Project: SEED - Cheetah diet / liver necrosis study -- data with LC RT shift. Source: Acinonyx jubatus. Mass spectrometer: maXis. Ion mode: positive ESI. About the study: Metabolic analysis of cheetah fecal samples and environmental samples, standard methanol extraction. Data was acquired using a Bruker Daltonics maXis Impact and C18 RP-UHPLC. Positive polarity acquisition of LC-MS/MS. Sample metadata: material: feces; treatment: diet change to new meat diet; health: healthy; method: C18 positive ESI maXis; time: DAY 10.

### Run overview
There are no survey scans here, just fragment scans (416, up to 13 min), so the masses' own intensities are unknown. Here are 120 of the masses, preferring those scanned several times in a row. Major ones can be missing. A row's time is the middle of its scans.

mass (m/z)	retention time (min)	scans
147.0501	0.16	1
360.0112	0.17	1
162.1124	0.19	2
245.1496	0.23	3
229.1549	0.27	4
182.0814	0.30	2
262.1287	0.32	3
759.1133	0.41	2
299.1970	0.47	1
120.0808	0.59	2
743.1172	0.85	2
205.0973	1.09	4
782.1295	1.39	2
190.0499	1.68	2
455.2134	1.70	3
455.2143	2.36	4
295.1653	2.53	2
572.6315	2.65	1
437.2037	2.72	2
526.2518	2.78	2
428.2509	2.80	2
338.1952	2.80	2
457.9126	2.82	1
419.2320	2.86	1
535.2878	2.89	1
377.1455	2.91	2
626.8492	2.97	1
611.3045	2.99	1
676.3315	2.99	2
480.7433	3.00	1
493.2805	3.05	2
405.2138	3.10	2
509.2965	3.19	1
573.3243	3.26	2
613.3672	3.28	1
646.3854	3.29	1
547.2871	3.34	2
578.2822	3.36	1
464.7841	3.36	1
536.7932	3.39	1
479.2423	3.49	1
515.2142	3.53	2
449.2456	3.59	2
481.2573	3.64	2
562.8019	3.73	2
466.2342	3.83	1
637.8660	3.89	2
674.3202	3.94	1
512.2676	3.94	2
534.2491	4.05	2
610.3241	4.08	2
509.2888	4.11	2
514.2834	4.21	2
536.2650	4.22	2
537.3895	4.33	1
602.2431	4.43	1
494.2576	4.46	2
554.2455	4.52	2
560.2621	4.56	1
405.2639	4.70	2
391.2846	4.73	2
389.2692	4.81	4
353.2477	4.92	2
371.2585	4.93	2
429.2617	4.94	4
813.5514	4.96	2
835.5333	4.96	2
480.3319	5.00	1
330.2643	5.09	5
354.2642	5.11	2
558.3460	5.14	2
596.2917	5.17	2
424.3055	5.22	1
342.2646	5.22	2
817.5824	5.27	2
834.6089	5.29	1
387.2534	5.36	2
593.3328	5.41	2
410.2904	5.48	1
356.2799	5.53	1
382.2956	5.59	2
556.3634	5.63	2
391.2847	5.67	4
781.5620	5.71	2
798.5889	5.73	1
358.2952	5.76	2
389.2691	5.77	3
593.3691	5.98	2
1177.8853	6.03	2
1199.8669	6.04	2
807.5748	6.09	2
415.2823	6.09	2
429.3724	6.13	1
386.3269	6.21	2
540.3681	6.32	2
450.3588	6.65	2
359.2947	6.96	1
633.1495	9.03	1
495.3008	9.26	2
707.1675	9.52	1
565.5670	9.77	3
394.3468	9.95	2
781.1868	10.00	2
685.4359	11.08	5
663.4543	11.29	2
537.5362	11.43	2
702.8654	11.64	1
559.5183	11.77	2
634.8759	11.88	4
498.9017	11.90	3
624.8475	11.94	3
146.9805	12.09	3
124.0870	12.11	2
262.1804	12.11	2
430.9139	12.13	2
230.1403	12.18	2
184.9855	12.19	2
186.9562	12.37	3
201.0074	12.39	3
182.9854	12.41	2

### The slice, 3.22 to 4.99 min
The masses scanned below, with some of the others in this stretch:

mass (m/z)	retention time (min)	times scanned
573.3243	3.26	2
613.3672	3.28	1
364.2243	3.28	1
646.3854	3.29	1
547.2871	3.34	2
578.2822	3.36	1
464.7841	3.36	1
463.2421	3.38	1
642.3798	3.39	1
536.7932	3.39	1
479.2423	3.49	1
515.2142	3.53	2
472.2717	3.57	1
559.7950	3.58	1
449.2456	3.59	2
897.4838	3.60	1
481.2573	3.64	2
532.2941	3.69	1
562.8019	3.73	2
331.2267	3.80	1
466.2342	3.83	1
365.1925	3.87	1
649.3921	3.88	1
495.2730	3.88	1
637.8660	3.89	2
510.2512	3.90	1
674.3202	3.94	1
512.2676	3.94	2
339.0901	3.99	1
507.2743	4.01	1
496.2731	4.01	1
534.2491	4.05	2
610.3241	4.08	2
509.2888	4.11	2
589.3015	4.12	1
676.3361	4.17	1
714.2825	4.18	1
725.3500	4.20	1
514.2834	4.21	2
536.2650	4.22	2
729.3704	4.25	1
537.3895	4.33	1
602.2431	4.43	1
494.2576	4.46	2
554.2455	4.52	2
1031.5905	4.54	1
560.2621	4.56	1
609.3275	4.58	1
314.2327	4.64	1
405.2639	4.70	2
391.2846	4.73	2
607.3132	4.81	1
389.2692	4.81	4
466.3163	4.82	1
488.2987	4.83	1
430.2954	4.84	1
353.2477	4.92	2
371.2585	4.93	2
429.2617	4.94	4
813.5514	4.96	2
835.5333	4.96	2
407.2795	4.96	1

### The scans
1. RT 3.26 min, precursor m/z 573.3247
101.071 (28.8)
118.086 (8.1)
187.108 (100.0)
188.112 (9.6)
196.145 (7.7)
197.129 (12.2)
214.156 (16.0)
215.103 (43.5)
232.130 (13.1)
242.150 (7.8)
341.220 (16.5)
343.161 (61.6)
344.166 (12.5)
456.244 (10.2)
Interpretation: Ion C25H45N6O9+, likely [M+H]+ of C25H44N6O9; structure open. (p = 0.92). Likely class: Carboxylic acids and derivatives.
Ranked candidates for C25H44N6O9 [M+H]+:
  CC(C)CC(NC(=O)C(CCC(N)=O)NC(=O)C(NC(=O)C(N)CC(=O)O)C(C)C)C(=O)NC(C(=O)O)C(C)C (in silico) 7%
  CCC(C)C(NC(=O)C(CCC(N)=O)NC(=O)C(NC(=O)C(N)CC(=O)O)C(C)C)C(=O)NC(C(=O)O)C(C)C (in silico) 4%
  something else 89%

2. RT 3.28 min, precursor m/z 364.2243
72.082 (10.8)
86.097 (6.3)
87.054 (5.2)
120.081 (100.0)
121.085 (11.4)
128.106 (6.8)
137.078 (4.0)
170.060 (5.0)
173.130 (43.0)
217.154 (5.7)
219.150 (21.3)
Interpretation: Ion C19H30N3O4+, likely [M+H]+ of C19H29N3O4; structure open. (p = 0.98).
Ranked candidates for C19H29N3O4 [M+H]+:
  Phe-Val-Val, CC(C)C(NC(=O)C(NC(=O)C(N)Cc1ccccc1)C(C)C)C(=O)O 14%
  Val-Phe-Val, CC(C)C(N)C(=O)NC(Cc1ccccc1)C(=O)NC(C(=O)O)C(C)C 5%
  something else 81%

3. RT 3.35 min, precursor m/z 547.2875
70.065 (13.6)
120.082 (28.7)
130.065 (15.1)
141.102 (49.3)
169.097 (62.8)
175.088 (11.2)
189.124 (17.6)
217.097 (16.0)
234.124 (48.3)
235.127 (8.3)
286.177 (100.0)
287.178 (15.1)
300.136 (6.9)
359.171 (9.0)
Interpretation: Ion C26H39N6O7+, likely [M+H]+ of C26H38N6O7; structure open. (p = 0.99). Likely class: Polypeptides.
Ranked candidates for C26H38N6O7 [M+H]+:
  CC(NC(=O)C1CCCN1C(=O)C(Cc1ccccc1)NC(=O)C(N)CC(N)=O)C(=O)NC(C(=O)O)C(C)C (in silico) 23%
  something else 77%

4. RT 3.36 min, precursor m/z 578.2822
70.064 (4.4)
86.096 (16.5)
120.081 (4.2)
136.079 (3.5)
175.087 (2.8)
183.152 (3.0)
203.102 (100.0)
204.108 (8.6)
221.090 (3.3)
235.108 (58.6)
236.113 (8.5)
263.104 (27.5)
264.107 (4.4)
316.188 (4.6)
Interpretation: Ion C27H40N5O9+, likely [M+H]+ of C27H39N5O9; structure open. (p = 0.99).
Ranked candidates for C27H39N5O9 [M+H]+:
  CC(C)CC(NC(=O)C(Cc1ccccc1)NC(=O)C(N)CC(=O)O)C(=O)N1CCCC1C(=O)NC(CO)C(=O)O (in silico) 11%
  CCC(C)C(NC(=O)C(Cc1ccccc1)NC(=O)C(N)CC(=O)O)C(=O)N1CCCC1C(=O)NC(CO)C(=O)O (in silico) 7%
  something else 82%

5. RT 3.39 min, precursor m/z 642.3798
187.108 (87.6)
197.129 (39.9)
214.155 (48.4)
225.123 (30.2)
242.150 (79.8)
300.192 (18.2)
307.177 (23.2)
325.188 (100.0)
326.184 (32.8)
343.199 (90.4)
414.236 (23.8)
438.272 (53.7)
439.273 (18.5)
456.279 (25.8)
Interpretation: Ion C29H52N7O9+, likely [M+H]+ of C29H51N7O9; structure open. (p = 0.93)

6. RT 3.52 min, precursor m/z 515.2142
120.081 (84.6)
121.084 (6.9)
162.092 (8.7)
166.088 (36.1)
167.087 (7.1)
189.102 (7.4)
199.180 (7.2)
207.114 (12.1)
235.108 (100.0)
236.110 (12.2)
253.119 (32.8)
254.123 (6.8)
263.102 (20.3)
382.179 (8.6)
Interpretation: Ion C25H31N4O8+, likely [M+H]+ of C25H30N4O8; structure open. (p = 0.98). Likely class: Polypeptides.
Ranked candidates for C25H30N4O8 [M+H]+:
  NC(CC(=O)O)C(=O)NC(Cc1ccccc1)C(=O)NC(CO)C(=O)NC(Cc1ccccc1)C(=O)O (in silico) 17%
  NC(Cc1ccccc1)C(=O)NC(CC(=O)O)C(=O)NC(CO)C(=O)NC(Cc1ccccc1)C(=O)O (in silico) 5%
  something else 78%

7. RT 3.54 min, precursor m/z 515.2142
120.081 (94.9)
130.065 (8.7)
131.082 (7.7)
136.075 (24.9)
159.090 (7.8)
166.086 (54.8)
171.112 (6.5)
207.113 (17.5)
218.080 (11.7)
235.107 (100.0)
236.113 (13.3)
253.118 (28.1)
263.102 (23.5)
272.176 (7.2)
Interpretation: Ion C25H31N4O8+, likely [M+H]+ of C25H30N4O8; structure open. (p = 0.97). Likely class: Polypeptides.
Ranked candidates for C25H30N4O8 [M+H]+:
  NC(CC(=O)O)C(=O)NC(Cc1ccccc1)C(=O)NC(CO)C(=O)NC(Cc1ccccc1)C(=O)O (in silico) 17%
  NC(Cc1ccccc1)C(=O)NC(CC(=O)O)C(=O)NC(CO)C(=O)NC(Cc1ccccc1)C(=O)O (in silico) 5%
  something else 78%

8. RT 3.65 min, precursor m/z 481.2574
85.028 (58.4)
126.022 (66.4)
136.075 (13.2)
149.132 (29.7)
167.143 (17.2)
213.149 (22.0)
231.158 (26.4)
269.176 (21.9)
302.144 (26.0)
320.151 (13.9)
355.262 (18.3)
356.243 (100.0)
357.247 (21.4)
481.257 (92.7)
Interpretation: Ion C21H41N2O8S+, likely [M+H]+ of C21H40N2O8S; structure open. (p = 0.95).
Ranked candidates for C21H40N2O8S [M+H]+:
  C[N+](C)(C)CC(CC(=O)[O-])OC(=O)CCCCCCCCCCC(=O)NCCS(=O)(=O)O (in silico) 22%
  something else 78%

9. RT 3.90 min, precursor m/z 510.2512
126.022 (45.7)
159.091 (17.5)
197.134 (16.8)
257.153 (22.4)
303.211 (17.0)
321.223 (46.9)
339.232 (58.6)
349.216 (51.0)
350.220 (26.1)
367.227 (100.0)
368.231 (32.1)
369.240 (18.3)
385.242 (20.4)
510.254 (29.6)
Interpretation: Level 2: C26H39NO7S | [M+H]+ | CC(CCC(=O)NCCS(=O)(=O)O)C1CCC2C3C(=O)CC4CC(=O)CCC4(C)C3CC(=O)C12C A positional isomer or stereoisomer could give the same spectrum.

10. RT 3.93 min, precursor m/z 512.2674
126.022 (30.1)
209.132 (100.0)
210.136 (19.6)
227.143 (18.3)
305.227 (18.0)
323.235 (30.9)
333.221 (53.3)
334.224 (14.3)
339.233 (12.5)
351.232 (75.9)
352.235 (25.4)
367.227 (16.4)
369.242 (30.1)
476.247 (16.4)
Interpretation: Ion C26H42NO7S+, likely [M+H]+ of C26H41NO7S; structure open. (p = 0.74).
Ranked candidates for C26H41NO7S [M+H]+:
  CC(CCC(=O)NCCS(=O)(=O)O)C1CCC2C3C(O)CC4=CC(=O)CCC4(C)C3CC(O)C12C (in silico) 11%
  something else 89%

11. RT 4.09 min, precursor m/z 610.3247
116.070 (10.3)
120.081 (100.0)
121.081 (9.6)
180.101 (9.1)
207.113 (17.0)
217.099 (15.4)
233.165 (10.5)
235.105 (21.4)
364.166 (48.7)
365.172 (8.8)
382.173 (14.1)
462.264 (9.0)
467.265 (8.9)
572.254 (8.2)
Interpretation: Ion C32H44N5O7+, likely [M+H]+ of C32H43N5O7; structure open. (p = 0.97). Likely class: Polypeptides.
Ranked candidates for C32H43N5O7 [M+H]+:
  CC(C)CC(NC(=O)C(Cc1ccccc1)NC(=O)C(CO)NC(=O)C(N)Cc1ccccc1)C(=O)N1CCCC1C(=O)O (in silico) 14%
  CCC(C)C(NC(=O)C(Cc1ccccc1)NC(=O)C(CO)NC(=O)C(N)Cc1ccccc1)C(=O)N1CCCC1C(=O)O (in silico) 10%
  something else 76%

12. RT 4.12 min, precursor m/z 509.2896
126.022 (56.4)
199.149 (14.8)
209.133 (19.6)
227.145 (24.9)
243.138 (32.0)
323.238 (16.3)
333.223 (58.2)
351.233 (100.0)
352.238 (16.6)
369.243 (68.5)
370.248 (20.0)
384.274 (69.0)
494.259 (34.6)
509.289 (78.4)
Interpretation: Ion formula probably C31H41O6+. (p = 0.67). Likely class: Steroids and steroid derivatives.
Ranked candidates for C31H40O6 [M+H]+:
  CC(CCC(=O)Oc1cccc(C=O)c1)C1CCC2C3C(=O)CC4CC(O)CCC4(C)C3CC(=O)C12C (in silico) 14%
  something else 86%

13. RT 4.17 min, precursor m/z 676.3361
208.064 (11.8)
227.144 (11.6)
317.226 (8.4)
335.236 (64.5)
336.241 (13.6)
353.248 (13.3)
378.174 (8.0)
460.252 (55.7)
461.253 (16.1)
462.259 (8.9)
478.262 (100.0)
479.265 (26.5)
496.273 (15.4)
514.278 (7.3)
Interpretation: Ion C32H54NO12S+, likely [M+H]+ of C32H53NO12S; structure open. (p = 0.83)

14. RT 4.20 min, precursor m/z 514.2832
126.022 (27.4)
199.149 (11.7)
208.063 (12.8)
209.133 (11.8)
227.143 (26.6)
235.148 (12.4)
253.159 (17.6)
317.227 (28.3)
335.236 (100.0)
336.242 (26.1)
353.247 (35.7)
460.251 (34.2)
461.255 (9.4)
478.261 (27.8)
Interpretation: Likely 7-oxo-taurodeoxycholate, CC(CCC(=O)NCCS(=O)(=O)O)C1CCC2C3C(=O)CC4CC(O)CCC4(C)C3CC(O)C12C (C26H43NO7S, [M+H]+). (p = 0.70). Likely class: Steroids and steroid derivatives.
Ranked candidates for C26H43NO7S [M+H]+:
  7-oxo-taurodeoxycholate, CC(CCC(=O)NCCS(=O)(=O)O)C1CCC2C3C(=O)CC4CC(O)CCC4(C)C3CC(O)C12C 70%
  something else 30%

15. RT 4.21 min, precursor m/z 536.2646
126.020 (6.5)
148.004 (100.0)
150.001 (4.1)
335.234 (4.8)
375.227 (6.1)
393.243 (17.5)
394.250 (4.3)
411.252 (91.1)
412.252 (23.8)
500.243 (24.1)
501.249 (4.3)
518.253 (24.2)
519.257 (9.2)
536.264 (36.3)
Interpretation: Elutes with scan 14, and together they fit one molecule, C26H43NO7S, as [M+H]+ there and [M+Na]+ here. The ion is then C26H43NNaO7S+.

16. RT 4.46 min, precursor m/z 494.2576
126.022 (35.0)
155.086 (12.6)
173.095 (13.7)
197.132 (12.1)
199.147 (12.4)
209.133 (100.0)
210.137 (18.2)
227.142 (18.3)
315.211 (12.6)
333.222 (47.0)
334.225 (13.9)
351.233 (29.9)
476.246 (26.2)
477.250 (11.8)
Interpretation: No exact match. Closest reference: a known compound, CC(CCC(=O)NCCS(=O)(=O)O)C1CCC2C3C(O)CC4CC(=O)CCC4(C)C3CC(O)C12C ([M+H-H2O]+ 496.2727), shifted by -2.0157 (-H2). Ion formula C26H40NO6S+. Treat the relationship as a lead only.

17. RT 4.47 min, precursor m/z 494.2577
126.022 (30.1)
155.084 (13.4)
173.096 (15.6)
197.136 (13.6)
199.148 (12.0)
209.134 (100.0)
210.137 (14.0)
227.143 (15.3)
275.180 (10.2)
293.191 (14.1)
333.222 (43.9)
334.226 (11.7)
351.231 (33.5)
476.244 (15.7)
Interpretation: The ion is C26H40NO6S+. (p = 0.97). Likely class: Steroids and steroid derivatives.
Ranked candidates:
  CC(CCC(=O)NCCS(=O)(=O)O)C1CCC2C3C(O)CC4=CC(=O)CCC4(C)C3CC(O)C12C as [M+H-H2O]+ (in silico) 12%
  CC(CCC(=O)NCCS(=O)(=O)O)C1CCC2C3C=CC4=CC(=O)CCC4(C)C3CC(O)C12C as [M+H]+ (in silico) 9%
  something else 79%

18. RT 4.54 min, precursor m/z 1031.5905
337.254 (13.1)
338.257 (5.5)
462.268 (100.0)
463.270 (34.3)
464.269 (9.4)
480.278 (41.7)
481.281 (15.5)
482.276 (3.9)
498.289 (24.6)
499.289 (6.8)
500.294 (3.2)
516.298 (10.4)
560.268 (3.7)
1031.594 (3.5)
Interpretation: The ion is C52H91N2O14S2+. (p = 1.00) Likely class: Steroids and steroid derivatives.

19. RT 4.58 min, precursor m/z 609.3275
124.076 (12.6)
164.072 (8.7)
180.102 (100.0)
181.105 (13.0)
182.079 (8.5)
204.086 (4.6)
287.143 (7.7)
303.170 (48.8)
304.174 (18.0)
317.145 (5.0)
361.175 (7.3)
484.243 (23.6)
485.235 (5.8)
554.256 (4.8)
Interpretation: Ion C33H45N4O7+, likely [M+H]+ of C33H44N4O7; structure open. (p = 0.86) Likely class: Tetrapyrroles and derivatives.

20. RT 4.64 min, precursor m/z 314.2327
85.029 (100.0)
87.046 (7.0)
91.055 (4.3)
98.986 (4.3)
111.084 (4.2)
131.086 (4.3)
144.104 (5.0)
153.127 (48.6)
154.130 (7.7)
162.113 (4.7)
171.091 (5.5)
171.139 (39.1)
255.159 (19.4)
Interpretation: The ion is C17H32NO4+. (p = 1.00) Likely class: Fatty Acyls.

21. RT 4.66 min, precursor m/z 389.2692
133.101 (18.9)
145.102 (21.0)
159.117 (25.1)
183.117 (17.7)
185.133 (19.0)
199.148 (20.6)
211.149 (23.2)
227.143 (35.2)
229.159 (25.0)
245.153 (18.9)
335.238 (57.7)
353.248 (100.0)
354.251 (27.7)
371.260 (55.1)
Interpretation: The ion is C24H37O4+. (p = 1.00).
Ranked candidates:
  3-Dehydrocholic acid, CC(CCC(=O)O)C1CCC2C3C(O)CC4CC(=O)CCC4(C)C3CC(O)C12C as [M+H-H2O]+ 44%
  12alpha-Hydroxy-3-oxo-5beta-chol-9(11)-en-24-oic Acid, CC(CCC(=O)O)C1CCC2C3CCC4CC(=O)CCC4(C)C3=CC(O)C12C as [M+H]+ 17%
  CC(CCC(=O)O)C1CCC2C3CCC4CC(O)CC(=O)C4(C)C3CC(O)C12C as [M+H-H2O]+ 4%
  2b-Hydroxycholate, CC(CCC(=O)O)C1CCC2C3C(O)CC4CC(O)C(O)CC4(C)C3CC(O)C12C as [M+H-2H2O]+ 3%
  something else 32%

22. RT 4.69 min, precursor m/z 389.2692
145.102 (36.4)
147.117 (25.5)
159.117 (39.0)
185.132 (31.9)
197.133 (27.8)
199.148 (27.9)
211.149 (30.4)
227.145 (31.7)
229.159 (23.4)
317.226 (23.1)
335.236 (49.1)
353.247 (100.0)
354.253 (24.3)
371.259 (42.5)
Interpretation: Neutral formula C24H40O6 ([M+H-2H2O]+); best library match 3alpha,6beta,7beta,12alpha-Tetrahydroxy-5beta-cholan-24-oic Acid, SMILES CC(CCC(=O)O)C1CCC2C3C(O)C(O)C4CC(O)CCC4(C)C3CC(O)C12C. The spectrum does not separate it from 2b-Hydroxycholate (CC(CCC(=O)O)C1CCC2C3C(O)CC4CC(O)C(O)CC4(C)C3CC(O)C12C).

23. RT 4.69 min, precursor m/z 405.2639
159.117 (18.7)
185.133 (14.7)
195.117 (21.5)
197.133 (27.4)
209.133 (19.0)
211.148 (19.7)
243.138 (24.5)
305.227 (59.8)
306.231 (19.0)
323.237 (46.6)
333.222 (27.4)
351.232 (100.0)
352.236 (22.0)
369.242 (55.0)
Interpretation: Putatively 3a-7,12-diketo-cholanic-acid (C24H36O5, [M+H]+): CC(CCC(=O)O)C1CCC2C3C(=O)CC4CC(O)CCC4(C)C3CC(=O)C12C No standard was run, so an isomer is possible. Compound class: Steroids and steroid derivatives.

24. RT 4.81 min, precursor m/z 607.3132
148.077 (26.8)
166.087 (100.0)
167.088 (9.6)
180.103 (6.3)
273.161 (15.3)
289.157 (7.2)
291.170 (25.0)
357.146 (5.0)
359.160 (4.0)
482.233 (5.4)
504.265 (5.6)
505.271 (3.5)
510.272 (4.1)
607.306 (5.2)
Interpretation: Ion C33H43N4O7+, likely [M+H]+ of C33H42N4O7; structure open. (p = 0.72)

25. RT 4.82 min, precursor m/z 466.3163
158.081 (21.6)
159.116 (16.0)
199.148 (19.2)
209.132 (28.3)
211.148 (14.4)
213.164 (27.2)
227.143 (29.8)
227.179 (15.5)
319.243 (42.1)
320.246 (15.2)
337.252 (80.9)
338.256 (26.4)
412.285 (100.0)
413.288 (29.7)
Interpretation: [M+H]+ of glycocholic acid (C26H43NO6); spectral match. CC(CCC(=O)NCC(=O)O)C1CCC2C3C(O)CC4CC(O)CCC4(C)C3CC(O)C12C

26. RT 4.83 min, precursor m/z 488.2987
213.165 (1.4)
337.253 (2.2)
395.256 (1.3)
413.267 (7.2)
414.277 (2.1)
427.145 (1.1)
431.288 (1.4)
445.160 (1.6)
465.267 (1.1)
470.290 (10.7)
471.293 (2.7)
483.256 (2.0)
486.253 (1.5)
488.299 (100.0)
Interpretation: Appears at about the same time as scan 25, and together they fit one molecule, C26H43NO6, as [M+H]+ there and [M+Na]+ here. [M+Na]+ of C26H43NO6; best candidate, uncertain: glycocholic acid, CC(CCC(=O)NCC(=O)O)C1CCC2C3C(O)CC4CC(O)CCC4(C)C3CC(O)C12C.

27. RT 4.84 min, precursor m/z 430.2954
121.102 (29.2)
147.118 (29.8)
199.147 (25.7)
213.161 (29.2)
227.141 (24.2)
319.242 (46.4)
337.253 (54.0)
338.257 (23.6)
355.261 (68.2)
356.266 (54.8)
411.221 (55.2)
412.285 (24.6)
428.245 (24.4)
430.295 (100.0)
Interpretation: Appears at about the same time as scan 25, and together they fit one molecule, C26H43NO6, as [M+H]+ there and [M+H-2H2O]+ here. That would make the ion C26H40NO4+.

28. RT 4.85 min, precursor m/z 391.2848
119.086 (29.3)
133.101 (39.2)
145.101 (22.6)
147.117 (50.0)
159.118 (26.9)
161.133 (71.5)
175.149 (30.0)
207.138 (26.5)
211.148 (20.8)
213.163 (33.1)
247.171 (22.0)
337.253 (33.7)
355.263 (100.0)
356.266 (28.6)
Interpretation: Ion C24H39O4+, likely [M+H]+ of C24H38O4; structure open. (p = 0.78). Likely class: Steroids and steroid derivatives.
Ranked candidates:
  CC(CCC(=O)O)C1CCC2C3CC(=O)C4CC(O)CCC4(C)C3CCC12C as [M+H]+ 16%
  3beta,7beta-Dihydroxychol-5-en-24-oic Acid, CC(CCC(=O)O)C1CCC2C3C(O)C=C4CC(O)CCC4(C)C3CCC12C as [M+H]+ 6%
  Muricholic acid, CC(CCC(=O)O)C1CCC2C3C(O)C(O)C4CC(O)CCC4(C)C3CCC12C as [M+H-H2O]+ 4%
  12alpha-hydroxy-3-oxo-5beta-cholan-24-oate, CC(CCC(=O)O)C1CCC2C3CCC4CC(=O)CCC4(C)C3CC(O)C12C as [M+H]+ 4%
  something else 70%

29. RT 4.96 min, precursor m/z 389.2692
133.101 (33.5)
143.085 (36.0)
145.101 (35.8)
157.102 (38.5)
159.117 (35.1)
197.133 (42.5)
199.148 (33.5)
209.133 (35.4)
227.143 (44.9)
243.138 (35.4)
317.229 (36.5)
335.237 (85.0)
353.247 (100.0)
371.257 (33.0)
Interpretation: The ion is C24H37O4+. (p = 1.00) Likely class: Steroids and steroid derivatives.

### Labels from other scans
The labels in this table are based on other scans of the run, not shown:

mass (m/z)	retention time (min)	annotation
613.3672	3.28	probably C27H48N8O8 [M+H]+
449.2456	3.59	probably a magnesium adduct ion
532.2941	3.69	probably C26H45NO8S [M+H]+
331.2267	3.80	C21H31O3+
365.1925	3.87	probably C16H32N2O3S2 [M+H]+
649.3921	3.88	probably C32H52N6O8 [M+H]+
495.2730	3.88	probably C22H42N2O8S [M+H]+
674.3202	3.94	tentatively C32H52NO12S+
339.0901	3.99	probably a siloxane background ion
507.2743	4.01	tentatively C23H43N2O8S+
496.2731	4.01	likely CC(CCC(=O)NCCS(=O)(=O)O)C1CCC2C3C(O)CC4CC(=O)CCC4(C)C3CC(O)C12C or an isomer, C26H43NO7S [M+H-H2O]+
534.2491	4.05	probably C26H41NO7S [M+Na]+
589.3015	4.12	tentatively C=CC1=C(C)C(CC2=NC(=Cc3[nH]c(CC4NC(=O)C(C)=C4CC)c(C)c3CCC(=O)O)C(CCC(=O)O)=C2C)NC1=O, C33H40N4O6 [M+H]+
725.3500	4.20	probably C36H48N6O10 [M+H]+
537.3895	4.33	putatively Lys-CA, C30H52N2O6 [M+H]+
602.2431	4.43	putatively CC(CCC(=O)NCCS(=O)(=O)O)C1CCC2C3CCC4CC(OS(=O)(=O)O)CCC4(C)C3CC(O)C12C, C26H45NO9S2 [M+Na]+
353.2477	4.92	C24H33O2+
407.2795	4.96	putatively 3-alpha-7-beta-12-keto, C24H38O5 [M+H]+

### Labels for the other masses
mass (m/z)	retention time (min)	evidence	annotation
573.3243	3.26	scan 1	probably C25H44N6O9 [M+H]+
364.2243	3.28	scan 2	probably C19H29N3O4 [M+H]+
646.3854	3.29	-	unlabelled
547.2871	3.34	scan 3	probably C26H38N6O7 [M+H]+
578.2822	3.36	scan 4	probably C27H39N5O9 [M+H]+
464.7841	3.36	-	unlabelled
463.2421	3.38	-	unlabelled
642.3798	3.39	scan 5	probably C29H51N7O9 [M+H]+
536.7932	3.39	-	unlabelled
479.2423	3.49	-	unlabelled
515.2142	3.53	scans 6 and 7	probably C25H30N4O8 [M+H]+
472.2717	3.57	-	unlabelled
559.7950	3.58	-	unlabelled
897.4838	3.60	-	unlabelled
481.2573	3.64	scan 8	probably C21H40N2O8S [M+H]+
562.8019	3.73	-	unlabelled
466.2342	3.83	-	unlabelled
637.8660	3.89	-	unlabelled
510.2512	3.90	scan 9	putatively CC(CCC(=O)NCCS(=O)(=O)O)C1CCC2C3C(=O)CC4CC(=O)CCC4(C)C3CC(=O)C12C, C26H39NO7S [M+H]+
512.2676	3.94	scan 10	probably C26H41NO7S [M+H]+
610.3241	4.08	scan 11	probably C32H43N5O7 [M+H]+
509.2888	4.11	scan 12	tentatively C31H41O6+
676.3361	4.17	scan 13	probably C32H53NO12S [M+H]+
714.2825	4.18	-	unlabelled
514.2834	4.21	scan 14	likely 7-oxo-taurodeoxycholate, C26H43NO7S [M+H]+
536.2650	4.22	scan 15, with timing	probably [M+Na]+ of the molecule that gives 514.2834 (likely 7-oxo-taurodeoxycholate)
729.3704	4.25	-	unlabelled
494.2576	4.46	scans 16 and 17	C26H40NO6S+
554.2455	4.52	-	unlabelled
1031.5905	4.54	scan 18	C52H91N2O14S2+
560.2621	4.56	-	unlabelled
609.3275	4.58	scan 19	probably C33H44N4O7 [M+H]+
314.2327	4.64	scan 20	C17H32NO4+
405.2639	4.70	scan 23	putatively 3a-7,12-diketo-cholanic-acid, C24H36O5 [M+H]+
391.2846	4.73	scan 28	probably C24H38O4 [M+H]+
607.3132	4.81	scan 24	probably C33H42N4O7 [M+H]+
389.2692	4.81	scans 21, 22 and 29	putatively 3alpha,6beta,7beta,12alpha-Tetrahydroxy-5beta-cholan-24-oic Acid or an isomer, C24H40O6 [M+H-2H2O]+
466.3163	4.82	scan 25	putatively glycocholic acid, C26H43NO6 [M+H]+
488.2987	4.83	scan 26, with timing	probably [M+Na]+ of the molecule that gives 466.3163 (putatively glycocholic acid)
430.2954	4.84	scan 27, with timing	probably [M+H-2H2O]+ of the molecule that gives 466.3163 (putatively glycocholic acid)
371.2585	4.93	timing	probably [M+H-2H2O]+ of the molecule that gives 407.2795 (putatively 3-alpha-7-beta-12-keto)
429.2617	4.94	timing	probably [M+Na]+ of the molecule that gives 407.2795 (putatively 3-alpha-7-beta-12-keto)
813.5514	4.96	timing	probably [2M+H]+ of the molecule that gives 407.2795 (putatively 3-alpha-7-beta-12-keto)
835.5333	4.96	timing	probably [2M+Na]+ of the molecule that gives 407.2795 (putatively 3-alpha-7-beta-12-keto)

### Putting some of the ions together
- At 4.21 min, 2 masses probably come from one molecule, likely 7-oxo-taurodeoxycholate (C26H43NO7S): 514.2834 [M+H]+ and 536.2650 [M+Na]+.
- At 4.82 min, 3 masses probably come from one molecule, putatively glycocholic acid (C26H43NO6): 466.3163 [M+H]+, 488.2987 [M+Na]+ and 430.2954 [M+H-2H2O]+.
- At 4.96 min, 5 masses probably come from one molecule, putatively 3-alpha-7-beta-12-keto (C24H38O5): 407.2795 [M+H]+, 429.2617 [M+Na]+, 371.2585 [M+H-2H2O]+, 813.5514 [2M+H]+ and 835.5333 [2M+Na]+.